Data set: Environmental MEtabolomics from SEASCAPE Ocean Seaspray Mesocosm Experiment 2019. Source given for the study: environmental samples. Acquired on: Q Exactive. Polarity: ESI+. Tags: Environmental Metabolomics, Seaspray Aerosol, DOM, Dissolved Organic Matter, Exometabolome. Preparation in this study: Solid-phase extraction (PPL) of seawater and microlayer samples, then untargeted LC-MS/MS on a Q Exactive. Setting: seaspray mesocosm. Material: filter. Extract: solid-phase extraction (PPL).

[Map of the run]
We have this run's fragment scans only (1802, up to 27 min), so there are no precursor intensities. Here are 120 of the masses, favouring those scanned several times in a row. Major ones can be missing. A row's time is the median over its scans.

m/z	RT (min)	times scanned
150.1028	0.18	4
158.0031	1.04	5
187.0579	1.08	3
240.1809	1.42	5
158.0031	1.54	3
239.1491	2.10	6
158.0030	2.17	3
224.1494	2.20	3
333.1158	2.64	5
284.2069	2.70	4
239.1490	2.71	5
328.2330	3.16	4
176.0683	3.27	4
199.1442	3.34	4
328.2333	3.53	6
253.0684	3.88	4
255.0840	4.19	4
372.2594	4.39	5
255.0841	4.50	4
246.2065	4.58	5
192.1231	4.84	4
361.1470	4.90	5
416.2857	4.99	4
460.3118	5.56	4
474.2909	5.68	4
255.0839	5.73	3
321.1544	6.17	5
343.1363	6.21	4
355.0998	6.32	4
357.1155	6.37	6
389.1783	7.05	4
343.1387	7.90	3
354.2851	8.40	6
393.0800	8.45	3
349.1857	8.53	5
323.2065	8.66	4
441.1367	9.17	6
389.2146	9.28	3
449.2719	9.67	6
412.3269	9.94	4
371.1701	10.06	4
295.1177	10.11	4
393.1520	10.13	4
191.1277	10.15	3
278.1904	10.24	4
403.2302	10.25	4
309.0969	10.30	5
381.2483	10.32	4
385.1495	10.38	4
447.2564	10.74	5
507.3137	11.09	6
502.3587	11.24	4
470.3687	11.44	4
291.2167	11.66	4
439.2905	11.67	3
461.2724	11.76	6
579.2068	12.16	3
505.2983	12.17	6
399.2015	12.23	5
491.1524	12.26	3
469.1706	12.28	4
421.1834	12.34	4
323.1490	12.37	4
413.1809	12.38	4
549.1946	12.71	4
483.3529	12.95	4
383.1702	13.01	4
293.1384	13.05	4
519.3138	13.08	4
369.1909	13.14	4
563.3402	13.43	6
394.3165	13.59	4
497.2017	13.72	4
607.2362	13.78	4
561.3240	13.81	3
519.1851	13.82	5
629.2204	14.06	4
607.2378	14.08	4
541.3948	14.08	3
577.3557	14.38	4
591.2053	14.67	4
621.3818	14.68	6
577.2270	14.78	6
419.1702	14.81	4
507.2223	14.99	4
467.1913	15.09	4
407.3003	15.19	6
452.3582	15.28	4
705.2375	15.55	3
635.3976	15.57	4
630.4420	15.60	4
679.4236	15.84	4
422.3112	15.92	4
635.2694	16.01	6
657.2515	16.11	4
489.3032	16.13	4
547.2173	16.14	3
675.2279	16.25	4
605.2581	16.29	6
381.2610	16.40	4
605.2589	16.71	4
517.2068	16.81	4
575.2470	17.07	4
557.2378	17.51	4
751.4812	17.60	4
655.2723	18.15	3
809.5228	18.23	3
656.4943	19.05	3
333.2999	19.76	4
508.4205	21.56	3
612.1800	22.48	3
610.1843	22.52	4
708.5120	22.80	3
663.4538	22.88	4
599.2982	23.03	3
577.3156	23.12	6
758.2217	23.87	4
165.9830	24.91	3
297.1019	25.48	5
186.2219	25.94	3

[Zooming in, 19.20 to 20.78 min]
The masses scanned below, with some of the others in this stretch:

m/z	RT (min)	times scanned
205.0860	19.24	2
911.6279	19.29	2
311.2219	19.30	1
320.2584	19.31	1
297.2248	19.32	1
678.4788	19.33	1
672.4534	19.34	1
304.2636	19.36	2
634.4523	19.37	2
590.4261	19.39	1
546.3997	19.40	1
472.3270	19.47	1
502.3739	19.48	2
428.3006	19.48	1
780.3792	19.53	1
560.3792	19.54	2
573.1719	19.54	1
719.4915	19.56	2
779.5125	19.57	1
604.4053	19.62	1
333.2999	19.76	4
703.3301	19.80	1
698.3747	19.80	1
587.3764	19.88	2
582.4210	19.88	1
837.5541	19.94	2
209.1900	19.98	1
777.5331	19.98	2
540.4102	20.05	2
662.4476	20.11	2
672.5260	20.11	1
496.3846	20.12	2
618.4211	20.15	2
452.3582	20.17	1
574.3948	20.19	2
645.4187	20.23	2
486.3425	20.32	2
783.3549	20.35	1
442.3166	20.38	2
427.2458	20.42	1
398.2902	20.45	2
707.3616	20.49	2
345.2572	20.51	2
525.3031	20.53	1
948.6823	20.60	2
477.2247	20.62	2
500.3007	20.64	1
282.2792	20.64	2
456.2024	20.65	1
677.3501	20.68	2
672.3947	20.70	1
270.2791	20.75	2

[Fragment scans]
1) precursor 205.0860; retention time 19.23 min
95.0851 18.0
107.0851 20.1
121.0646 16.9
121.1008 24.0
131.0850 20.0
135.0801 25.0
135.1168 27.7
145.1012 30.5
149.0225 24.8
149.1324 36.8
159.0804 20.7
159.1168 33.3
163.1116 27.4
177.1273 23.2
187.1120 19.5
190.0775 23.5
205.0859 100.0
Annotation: Tentative composition C12H13O3+.

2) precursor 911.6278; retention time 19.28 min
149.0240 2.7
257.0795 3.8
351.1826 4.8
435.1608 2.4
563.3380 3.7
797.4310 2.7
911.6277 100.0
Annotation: The ion is C45H92NaO16+. This ion alone may not settle the call.

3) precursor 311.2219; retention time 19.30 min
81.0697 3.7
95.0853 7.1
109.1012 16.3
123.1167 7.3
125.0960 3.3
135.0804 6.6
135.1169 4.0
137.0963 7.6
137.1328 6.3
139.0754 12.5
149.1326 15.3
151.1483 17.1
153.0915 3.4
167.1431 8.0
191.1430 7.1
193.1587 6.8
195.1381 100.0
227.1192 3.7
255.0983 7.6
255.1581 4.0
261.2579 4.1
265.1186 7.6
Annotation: C18H31O4+; most likely C18H30O4 as [M+H]+. No structure assigned. Estimated probability 0.89.
Fragment ions:
- 95.0853 C7H11+
- 109.1012 C8H13+
- 123.1167 C9H15+
- 135.0804 C9H11O+
- 137.0963 C9H13O+
- 137.1328 C10H17+
- 139.0754 C8H11O2+
- 149.1326 C11H17+
- 151.1483 C11H19+
- 167.1431 C11H19O+
- 191.1430 C13H19O+
- 193.1587 C13H21O+
- 195.1381 C12H19O2+

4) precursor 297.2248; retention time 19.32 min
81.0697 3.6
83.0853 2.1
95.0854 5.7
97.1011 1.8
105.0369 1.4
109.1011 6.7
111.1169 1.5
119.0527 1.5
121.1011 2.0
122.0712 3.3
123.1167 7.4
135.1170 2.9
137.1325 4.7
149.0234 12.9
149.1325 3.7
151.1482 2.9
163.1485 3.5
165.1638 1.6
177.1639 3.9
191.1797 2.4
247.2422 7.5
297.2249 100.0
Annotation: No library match. No confident formula. Fragments with one fitting formula: 165.1638 C12H21+, 163.1485 C12H19+, 151.1482 C11H19+, 149.1325 C11H17+, 137.1325 C10H17+, 135.1170 C10H15+, 123.1167 C9H15+, 121.1011 C9H13+, 111.1169 C8H15+, 109.1011 C8H13+, 97.1011 C7H13+, 95.0854 C7H11+, 83.0853 C6H11+, 81.0697 C6H9+.

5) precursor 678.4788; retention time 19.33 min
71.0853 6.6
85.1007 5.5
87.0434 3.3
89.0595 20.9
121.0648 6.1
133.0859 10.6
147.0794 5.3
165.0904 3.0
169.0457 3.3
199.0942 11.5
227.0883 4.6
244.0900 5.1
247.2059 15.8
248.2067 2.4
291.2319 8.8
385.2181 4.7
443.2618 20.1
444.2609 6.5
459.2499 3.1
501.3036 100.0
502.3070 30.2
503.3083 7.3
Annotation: The ion is C35H68NO11+. A better scan would help confirm this. Some main peaks are unassigned, so the spectrum may be mixed.

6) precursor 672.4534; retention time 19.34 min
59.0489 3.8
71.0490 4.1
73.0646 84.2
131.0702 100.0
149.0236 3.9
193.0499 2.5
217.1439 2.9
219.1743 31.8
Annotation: C32H66NO13+; most likely C32H62O13 as [M+NH4]+. No structure assigned. A better scan would help confirm this. Estimated probability 0.81.
Fragment ions:
- 71.0490 C4H7O+
- 73.0646 C4H9O+
- 131.0702 C6H11O3+
- 219.1743 C15H23O+

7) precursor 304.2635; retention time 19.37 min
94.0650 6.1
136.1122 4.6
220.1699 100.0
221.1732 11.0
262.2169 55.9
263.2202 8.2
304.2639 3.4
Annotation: C20H34NO+; most likely C20H33NO as [M+H]+. No structure assigned. Estimated probability 0.99.
Fragment ions:
- 94.0650 C6H8N+
- 136.1122 C9H14N+
- 220.1699 C14H22NO+ loss of C6H12
- 262.2169 C17H28NO+ loss of C3H6
- 304.2639 C20H34NO+ precursor
Chance of each structure for C20H33NO [M+H]+:
- CCCCCCCC(=O)Nc1c(C(C)C)cccc1C(C)C (in silico): 0.16
- not listed: 0.84

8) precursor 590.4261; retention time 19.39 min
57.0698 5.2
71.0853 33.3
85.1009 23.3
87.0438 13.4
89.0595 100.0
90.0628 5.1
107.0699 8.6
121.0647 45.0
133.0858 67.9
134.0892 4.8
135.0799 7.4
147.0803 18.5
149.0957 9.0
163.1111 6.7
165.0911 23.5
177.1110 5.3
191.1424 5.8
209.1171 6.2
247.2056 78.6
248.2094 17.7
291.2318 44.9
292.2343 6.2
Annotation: Tentatively CCCCCCCCCc1ccc(OCCOCCOCCOCCOCCOCCOCCOCCO)cc1 or a related isomer (C31H56O9, [M+NH4]+). Estimated probability 0.52.
Fragment ions:
- 57.0698 C4H9+
- 71.0853 C5H11+
- 85.1009 C6H13+
- 87.0438 C4H7O2+
- 107.0699 C4H11O3+
- 121.0647 C8H9O+
- 135.0799 C9H11O+
- 147.0803 C10H11O+
- 149.0957 C10H13O+
- 163.1111 C11H15O+
- 165.0911 C10H13O2+
- 191.1424 C13H19O+
- 209.1171 C12H17O3+
- 247.2056 C17H27O+
- 291.2318 C19H31O2+
Chance of each structure for C31H56O9 [M+NH4]+:
- CCCCCCCCCc1ccc(OCCOCCOCCOCCOCCOCCOCCOCCO)cc1: 0.30
- CCCCCCC(C)(C)c1ccc(OCCOCCOCCOCCOCCOCCOCCOCCO)cc1: 0.20
- not listed: 0.50

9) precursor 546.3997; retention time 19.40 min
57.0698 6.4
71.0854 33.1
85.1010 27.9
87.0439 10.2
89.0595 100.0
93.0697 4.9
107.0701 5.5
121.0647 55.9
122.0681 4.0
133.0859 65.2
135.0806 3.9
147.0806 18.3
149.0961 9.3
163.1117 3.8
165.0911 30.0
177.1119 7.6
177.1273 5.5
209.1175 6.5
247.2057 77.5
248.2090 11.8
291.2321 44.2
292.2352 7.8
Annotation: Tentatively CCCCCCCCCc1ccc(OCCOCCOCCOCCOCCOCCOCCO)cc1 or a related isomer (C29H52O8, [M+NH4]+). Estimated probability 0.52.
Fragment ions:
- 57.0698 C4H9+
- 71.0854 C5H11+
- 85.1010 C6H13+
- 87.0439 C4H7O2+
- 93.0697 C7H9+
- 107.0701 C4H11O3+
- 121.0647 C8H9O+
- 147.0806 C10H11O+
- 149.0961 C10H13O+
- 165.0911 C10H13O2+
- 177.1273 C12H17O+
- 209.1175 C12H17O3+
- 247.2057 C17H27O+
- 291.2321 C19H31O2+
Chance of each structure for C29H52O8 [M+NH4]+:
- CCCCCCCCCc1ccc(OCCOCCOCCOCCOCCOCCOCCO)cc1: 0.22
- CCCCCCC(C)(C)c1ccc(OCCOCCOCCOCCOCCOCCOCCO)cc1: 0.18
- not listed: 0.60

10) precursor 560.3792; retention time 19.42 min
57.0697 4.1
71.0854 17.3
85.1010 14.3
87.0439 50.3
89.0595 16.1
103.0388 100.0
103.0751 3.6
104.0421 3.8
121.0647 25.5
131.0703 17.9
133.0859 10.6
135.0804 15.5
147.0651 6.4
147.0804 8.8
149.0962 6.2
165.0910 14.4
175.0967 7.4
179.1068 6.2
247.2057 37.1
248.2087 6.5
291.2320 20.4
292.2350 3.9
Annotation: Tentatively CCCCCCCCCc1ccc(OCCOCCOCCOCCOCCOCCOCC(=O)O)cc1 or a related isomer (C29H50O9, [M+NH4]+). Estimated probability 0.52.
Fragment ions:
- 57.0697 C4H9+
- 71.0854 C5H11+
- 85.1010 C6H13+
- 87.0439 C4H7O2+
- 89.0595 C4H9O2+
- 103.0388 C4H7O3+
- 121.0647 C8H9O+
- 131.0703 C6H11O3+
- 133.0859 C6H13O3+
- 135.0804 C9H11O+
- 147.0651 C6H11O4+
- 147.0804 C10H11O+
- 149.0962 C10H13O+
- 165.0910 C10H13O2+
- 175.0967 C8H15O4+
- 179.1068 C11H15O2+
- 247.2057 C17H27O+
- 291.2320 C19H31O2+
Chance of each structure for C29H50O9 [M+NH4]+:
- CCCCCCCCCc1ccc(OCCOCCOCCOCCOCCOCCOCC(=O)O)cc1: 0.36
- CCC(C)CCC(CC)c1ccc(OCCOCCOCCOCCOCCOCCOCC(=O)O)cc1: 0.08
- not listed: 0.56

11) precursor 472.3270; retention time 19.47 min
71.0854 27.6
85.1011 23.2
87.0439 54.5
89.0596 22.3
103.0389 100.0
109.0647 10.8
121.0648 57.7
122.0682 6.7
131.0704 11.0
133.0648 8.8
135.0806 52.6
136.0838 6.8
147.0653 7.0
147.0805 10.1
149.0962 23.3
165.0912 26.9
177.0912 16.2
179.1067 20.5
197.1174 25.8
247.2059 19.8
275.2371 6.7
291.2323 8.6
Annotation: Tentatively CCCCCCCCCc1ccc(OCCOCCOCCOCCOCC(=O)O)cc1 or a related isomer (C25H42O7, [M+NH4]+). Estimated probability 0.52.
Fragment ions:
- 71.0854 C5H11+
- 85.1011 C6H13+
- 87.0439 C4H7O2+
- 103.0389 C4H7O3+
- 109.0647 C7H9O+
- 121.0648 C8H9O+
- 131.0704 C6H11O3+
- 133.0648 C9H9O+
- 135.0806 C9H11O+
- 147.0653 C6H11O4+
- 147.0805 C10H11O+
- 149.0962 C10H13O+
- 165.0912 C10H13O2+
- 177.0912 C11H13O2+
- 179.1067 C11H15O2+
- 197.1174 C11H17O3+
- 247.2059 C17H27O+
- 275.2371 C19H31O+
- 291.2323 C19H31O2+
Chance of each structure for C25H42O7 [M+NH4]+:
- CCCCCCCCCc1ccc(OCCOCCOCCOCCOCC(=O)O)cc1: 0.21
- CCC(C)CCC(CC)c1ccc(OCCOCCOCCOCCOCC(=O)O)cc1: 0.09
- CCCCCCC(C)(C)c1ccc(OCCOCCOCCOCCOCC(=O)O)cc1 (in silico): 0.05
- not listed: 0.65

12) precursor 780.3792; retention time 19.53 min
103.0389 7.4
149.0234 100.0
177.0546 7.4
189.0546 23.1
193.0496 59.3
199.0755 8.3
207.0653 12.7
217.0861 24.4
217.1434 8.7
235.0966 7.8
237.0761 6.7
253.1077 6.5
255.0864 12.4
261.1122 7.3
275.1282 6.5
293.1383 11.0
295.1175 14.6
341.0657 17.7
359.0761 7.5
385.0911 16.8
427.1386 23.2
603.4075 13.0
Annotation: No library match. No confident formula. Fragments with one fitting formula: 103.0389 C4H7O3+.

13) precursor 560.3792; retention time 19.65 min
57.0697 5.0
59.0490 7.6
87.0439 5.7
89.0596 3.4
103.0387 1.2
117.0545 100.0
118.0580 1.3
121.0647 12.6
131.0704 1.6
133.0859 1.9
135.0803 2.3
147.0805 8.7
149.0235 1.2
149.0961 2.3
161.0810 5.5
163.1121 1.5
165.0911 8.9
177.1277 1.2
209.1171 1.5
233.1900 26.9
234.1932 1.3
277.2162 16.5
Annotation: C29H54NO9+; most likely C29H50O9 as [M+NH4]+. No structure assigned. Estimated probability 0.98. Likely class: Benzene and substituted derivatives.
Fragment ions:
- 57.0697 C4H9+
- 59.0490 C3H7O+
- 87.0439 C4H7O2+
- 117.0545 C5H9O3+
- 121.0647 C8H9O+
- 147.0805 C10H11O+
- 161.0810 C7H13O4+
- 165.0911 C10H13O2+
- 233.1900 C16H25O+
- 277.2162 C18H29O2+
Chance of each structure for C29H50O9 [M+NH4]+:
- COC(=O)COCCOCCOCCOCCOCCOCCOc1ccc(C(C)(C)CC(C)(C)C)cc1 (in silico): 0.22
- CCCCCCCCc1ccc(OCCOCCOCCOCCOCCOCCOCC(=O)OC)cc1: 0.04
- not listed: 0.74

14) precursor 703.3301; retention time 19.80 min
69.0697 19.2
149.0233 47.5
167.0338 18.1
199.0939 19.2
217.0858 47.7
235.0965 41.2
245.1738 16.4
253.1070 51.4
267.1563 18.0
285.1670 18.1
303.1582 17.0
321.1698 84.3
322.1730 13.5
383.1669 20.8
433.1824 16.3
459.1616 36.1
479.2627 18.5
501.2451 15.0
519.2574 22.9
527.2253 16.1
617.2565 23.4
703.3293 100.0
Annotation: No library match. Formula candidates: C35H52NaO13+ 0.34. Fragments with one fitting formula: 69.0697 C5H9+.

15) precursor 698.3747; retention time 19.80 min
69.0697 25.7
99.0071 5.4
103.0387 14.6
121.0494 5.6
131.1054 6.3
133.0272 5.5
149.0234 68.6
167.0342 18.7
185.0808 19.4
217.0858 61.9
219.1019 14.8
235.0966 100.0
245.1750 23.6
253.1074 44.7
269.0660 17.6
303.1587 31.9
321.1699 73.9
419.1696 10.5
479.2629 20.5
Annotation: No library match. Formula candidates: C35H56NO13+ 0.82. The first would be C35H52O13 as [M+NH4]+. Under C35H56NO13+: peaks explained: 479.2629 C26H39O8+, 419.1696 C22H27O8+, 321.1699 C18H25O5+, 303.1587 C18H23O4+, 269.0660 C12H13O7+, 253.1074 C13H17O5+, 245.1750 C13H25O4+, 235.0966 C13H15O4+, 219.1019 C13H15O3+, 217.0858 C13H13O3+, 185.0808 C9H13O4+, 167.0342 C8H7O4+, 149.0234 C8H5O3+, 121.0494 C4H9O4+, 103.0387 C4H7O3+, 99.0071 C4H3O3+, 69.0697 C5H9+.

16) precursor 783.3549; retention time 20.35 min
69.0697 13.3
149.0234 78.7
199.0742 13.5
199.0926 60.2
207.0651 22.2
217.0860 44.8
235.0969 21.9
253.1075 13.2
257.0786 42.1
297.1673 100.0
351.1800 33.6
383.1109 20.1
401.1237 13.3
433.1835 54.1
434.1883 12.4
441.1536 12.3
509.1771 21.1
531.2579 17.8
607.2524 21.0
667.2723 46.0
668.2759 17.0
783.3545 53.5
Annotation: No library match. No confident formula. Fragments with one fitting formula: 69.0697 C5H9+.

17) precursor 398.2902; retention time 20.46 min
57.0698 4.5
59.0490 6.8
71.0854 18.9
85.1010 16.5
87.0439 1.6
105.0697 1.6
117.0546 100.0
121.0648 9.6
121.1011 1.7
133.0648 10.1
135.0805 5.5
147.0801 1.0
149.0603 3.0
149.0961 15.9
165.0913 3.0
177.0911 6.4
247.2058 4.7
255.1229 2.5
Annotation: The ion is C22H40NO5+. Estimated probability 1.00. Likely class: Phenol ethers.
Fragment ions:
- 57.0698 C4H9+
- 59.0490 C3H7O+
- 71.0854 C5H11+
- 85.1010 C6H13+
- 117.0546 C5H9O3+
- 121.0648 C8H9O+
- 133.0648 C9H9O+
- 135.0805 C9H11O+
- 149.0961 C10H13O+
- 177.0911 C11H13O2+
- 247.2058 C17H27O+

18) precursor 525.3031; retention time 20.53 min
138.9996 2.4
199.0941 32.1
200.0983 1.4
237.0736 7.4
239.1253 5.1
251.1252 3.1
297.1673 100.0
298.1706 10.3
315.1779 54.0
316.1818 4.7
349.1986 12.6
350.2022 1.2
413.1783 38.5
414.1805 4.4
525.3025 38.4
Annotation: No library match. No confident formula.

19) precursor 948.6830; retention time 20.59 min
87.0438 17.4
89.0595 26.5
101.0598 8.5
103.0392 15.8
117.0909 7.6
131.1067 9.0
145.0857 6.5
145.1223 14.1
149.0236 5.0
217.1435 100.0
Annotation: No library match. No confident formula. Fragments with one fitting formula: 145.1223 C8H17O2+, 145.0857 C7H13O3+, 131.1067 C7H15O2+, 117.0909 C6H13O2+, 103.0392 C4H7O3+, 101.0598 C5H9O2+, 89.0595 C4H9O2+, 87.0438 C4H7O2+. Possible markers: 89.0595 (polyethylene glycol unit).

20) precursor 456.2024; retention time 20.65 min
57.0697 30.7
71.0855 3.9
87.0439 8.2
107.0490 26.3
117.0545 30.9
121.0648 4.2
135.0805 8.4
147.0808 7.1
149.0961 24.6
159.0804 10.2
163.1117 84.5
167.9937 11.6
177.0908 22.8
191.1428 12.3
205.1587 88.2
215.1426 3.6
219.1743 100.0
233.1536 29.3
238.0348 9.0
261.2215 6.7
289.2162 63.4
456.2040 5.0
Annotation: C26H34NO2S2+; most likely C26H33NO2S2 as [M+H]+. No structure assigned. Estimated probability 0.73.
Fragment ions:
- 57.0697 C4H9+
- 87.0439 C4H7O2+
- 107.0490 C7H7O+
- 121.0648 C8H9O+
- 135.0805 C9H11O+
- 147.0808 C10H11O+
- 149.0961 C10H13O+
- 159.0804 C11H11O+
- 163.1117 C11H15O+
- 167.9937 C7H6NS2+
- 177.0908 C11H13O2+
- 191.1428 C13H19O+
- 205.1587 C14H21O+
- 219.1743 C15H23O+
- 233.1536 C15H21O2+
- 238.0348 C11H12NOS2+
- 261.2215 C18H29O+
- 289.2162 C19H29O2+
- 456.2040 C26H34NO2S2+ precursor

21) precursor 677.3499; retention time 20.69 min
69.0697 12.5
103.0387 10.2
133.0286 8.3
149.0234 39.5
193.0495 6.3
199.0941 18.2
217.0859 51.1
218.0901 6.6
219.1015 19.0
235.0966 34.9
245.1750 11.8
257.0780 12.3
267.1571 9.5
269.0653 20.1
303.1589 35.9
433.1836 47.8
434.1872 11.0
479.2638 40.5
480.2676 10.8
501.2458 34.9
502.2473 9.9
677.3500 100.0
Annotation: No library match. No confident formula. Fragments with one fitting formula: 103.0387 C4H7O3+, 69.0697 C5H9+.

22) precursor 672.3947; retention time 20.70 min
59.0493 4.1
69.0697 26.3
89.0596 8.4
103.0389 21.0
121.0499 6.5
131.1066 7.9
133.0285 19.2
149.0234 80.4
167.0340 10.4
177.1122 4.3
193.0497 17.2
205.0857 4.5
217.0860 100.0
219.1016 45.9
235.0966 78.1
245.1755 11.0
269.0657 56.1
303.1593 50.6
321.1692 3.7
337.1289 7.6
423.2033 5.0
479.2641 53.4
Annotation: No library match. No confident formula. Fragments with one fitting formula: 131.1066 C7H15O2+, 121.0499 C4H9O4+, 103.0389 C4H7O3+, 89.0596 C4H9O2+, 69.0697 C5H9+.

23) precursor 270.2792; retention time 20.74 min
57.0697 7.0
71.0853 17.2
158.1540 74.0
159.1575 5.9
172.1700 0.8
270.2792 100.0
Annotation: C17H36NO+; most likely C17H35NO as [M+H]+. No structure assigned. Estimated probability 0.96.
Fragment ions:
- 57.0697 C4H9+
- 71.0853 C5H11+
- 158.1540 C9H20NO+
- 270.2792 C17H36NO+ precursor
Chance of each structure for C17H35NO [M+H]+:
- N,N-bis(2-ethylhexyl)formamide, CCCCC(CC)CN(C=O)CC(CC)CCCC: 0.28
- N,N-dioctylformamide, CCCCCCCCN(C=O)CCCCCCCC: 0.06
- N-octylnonanamide, CCCCCCCCNC(=O)CCCCCCCC: 0.04
- not listed: 0.62

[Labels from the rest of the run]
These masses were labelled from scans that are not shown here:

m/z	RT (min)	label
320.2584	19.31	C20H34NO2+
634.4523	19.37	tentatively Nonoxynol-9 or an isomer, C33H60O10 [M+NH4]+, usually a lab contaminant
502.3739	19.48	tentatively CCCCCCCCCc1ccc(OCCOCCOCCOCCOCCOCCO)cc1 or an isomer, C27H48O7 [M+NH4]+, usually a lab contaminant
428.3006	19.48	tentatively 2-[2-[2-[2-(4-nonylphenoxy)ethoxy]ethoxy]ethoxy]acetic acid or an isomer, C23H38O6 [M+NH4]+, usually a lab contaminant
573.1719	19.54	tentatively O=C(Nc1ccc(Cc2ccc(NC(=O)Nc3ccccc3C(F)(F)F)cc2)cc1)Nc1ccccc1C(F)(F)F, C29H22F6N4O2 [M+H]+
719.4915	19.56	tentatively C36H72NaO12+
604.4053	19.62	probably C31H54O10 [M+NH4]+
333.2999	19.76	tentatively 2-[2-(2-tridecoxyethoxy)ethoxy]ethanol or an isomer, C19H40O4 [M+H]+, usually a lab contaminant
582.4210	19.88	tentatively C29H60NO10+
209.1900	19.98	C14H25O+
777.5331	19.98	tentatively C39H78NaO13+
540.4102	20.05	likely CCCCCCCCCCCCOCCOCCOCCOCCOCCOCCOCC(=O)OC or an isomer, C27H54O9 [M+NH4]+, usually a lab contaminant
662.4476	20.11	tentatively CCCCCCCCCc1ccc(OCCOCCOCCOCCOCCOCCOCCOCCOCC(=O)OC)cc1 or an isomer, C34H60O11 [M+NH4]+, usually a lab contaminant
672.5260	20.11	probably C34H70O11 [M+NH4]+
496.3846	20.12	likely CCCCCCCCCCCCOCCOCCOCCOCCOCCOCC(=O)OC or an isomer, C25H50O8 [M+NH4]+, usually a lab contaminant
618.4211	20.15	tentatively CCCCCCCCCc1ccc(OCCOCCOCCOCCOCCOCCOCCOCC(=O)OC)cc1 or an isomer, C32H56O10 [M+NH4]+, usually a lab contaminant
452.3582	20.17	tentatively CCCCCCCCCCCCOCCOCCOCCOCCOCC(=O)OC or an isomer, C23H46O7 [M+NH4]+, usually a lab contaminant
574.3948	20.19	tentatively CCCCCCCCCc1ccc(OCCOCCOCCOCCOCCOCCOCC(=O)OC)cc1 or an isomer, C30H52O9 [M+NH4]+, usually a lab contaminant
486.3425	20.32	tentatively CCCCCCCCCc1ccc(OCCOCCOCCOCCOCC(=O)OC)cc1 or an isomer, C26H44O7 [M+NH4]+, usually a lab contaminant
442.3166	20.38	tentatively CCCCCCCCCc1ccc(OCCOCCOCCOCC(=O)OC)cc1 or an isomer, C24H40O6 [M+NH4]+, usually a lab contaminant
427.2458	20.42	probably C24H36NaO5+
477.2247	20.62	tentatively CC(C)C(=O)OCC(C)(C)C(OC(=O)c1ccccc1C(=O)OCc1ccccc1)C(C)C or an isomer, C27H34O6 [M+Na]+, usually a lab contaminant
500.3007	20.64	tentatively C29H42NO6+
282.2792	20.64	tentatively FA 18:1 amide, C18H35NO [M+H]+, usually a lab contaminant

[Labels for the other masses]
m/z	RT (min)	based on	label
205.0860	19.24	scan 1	tentatively C12H13O3+
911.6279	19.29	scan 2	probably C45H92NaO16+
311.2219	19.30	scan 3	probably C18H30O4 [M+H]+
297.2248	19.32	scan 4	unassigned
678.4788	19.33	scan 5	probably C35H68NO11+ (the spectrum may be mixed), in a PEG-type series, so probably a contaminant
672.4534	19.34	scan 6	probably C32H62O13 [M+NH4]+
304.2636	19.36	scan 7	probably C20H33NO [M+H]+
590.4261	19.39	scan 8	tentatively CCCCCCCCCc1ccc(OCCOCCOCCOCCOCCOCCOCCOCCO)cc1 or an isomer, C31H56O9 [M+NH4]+, usually a lab contaminant
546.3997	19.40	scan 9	tentatively CCCCCCCCCc1ccc(OCCOCCOCCOCCOCCOCCOCCO)cc1 or an isomer, C29H52O8 [M+NH4]+, usually a lab contaminant
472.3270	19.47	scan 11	tentatively CCCCCCCCCc1ccc(OCCOCCOCCOCCOCC(=O)O)cc1 or an isomer, C25H42O7 [M+NH4]+, usually a lab contaminant
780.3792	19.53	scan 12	unassigned
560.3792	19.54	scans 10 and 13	tentatively CCCCCCCCCc1ccc(OCCOCCOCCOCCOCCOCCOCC(=O)O)cc1 or an isomer, C29H50O9 [M+NH4]+, usually a lab contaminant
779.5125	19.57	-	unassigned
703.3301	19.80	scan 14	unassigned
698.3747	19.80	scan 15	unassigned
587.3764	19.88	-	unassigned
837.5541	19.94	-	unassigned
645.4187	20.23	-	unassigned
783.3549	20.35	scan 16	unassigned
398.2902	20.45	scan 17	C22H40NO5+
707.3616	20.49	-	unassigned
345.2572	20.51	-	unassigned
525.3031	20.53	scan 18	unassigned
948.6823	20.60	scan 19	unassigned
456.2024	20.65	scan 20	probably C26H33NO2S2 [M+H]+
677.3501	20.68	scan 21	unassigned
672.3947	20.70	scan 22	unassigned
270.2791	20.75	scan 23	probably C17H35NO [M+H]+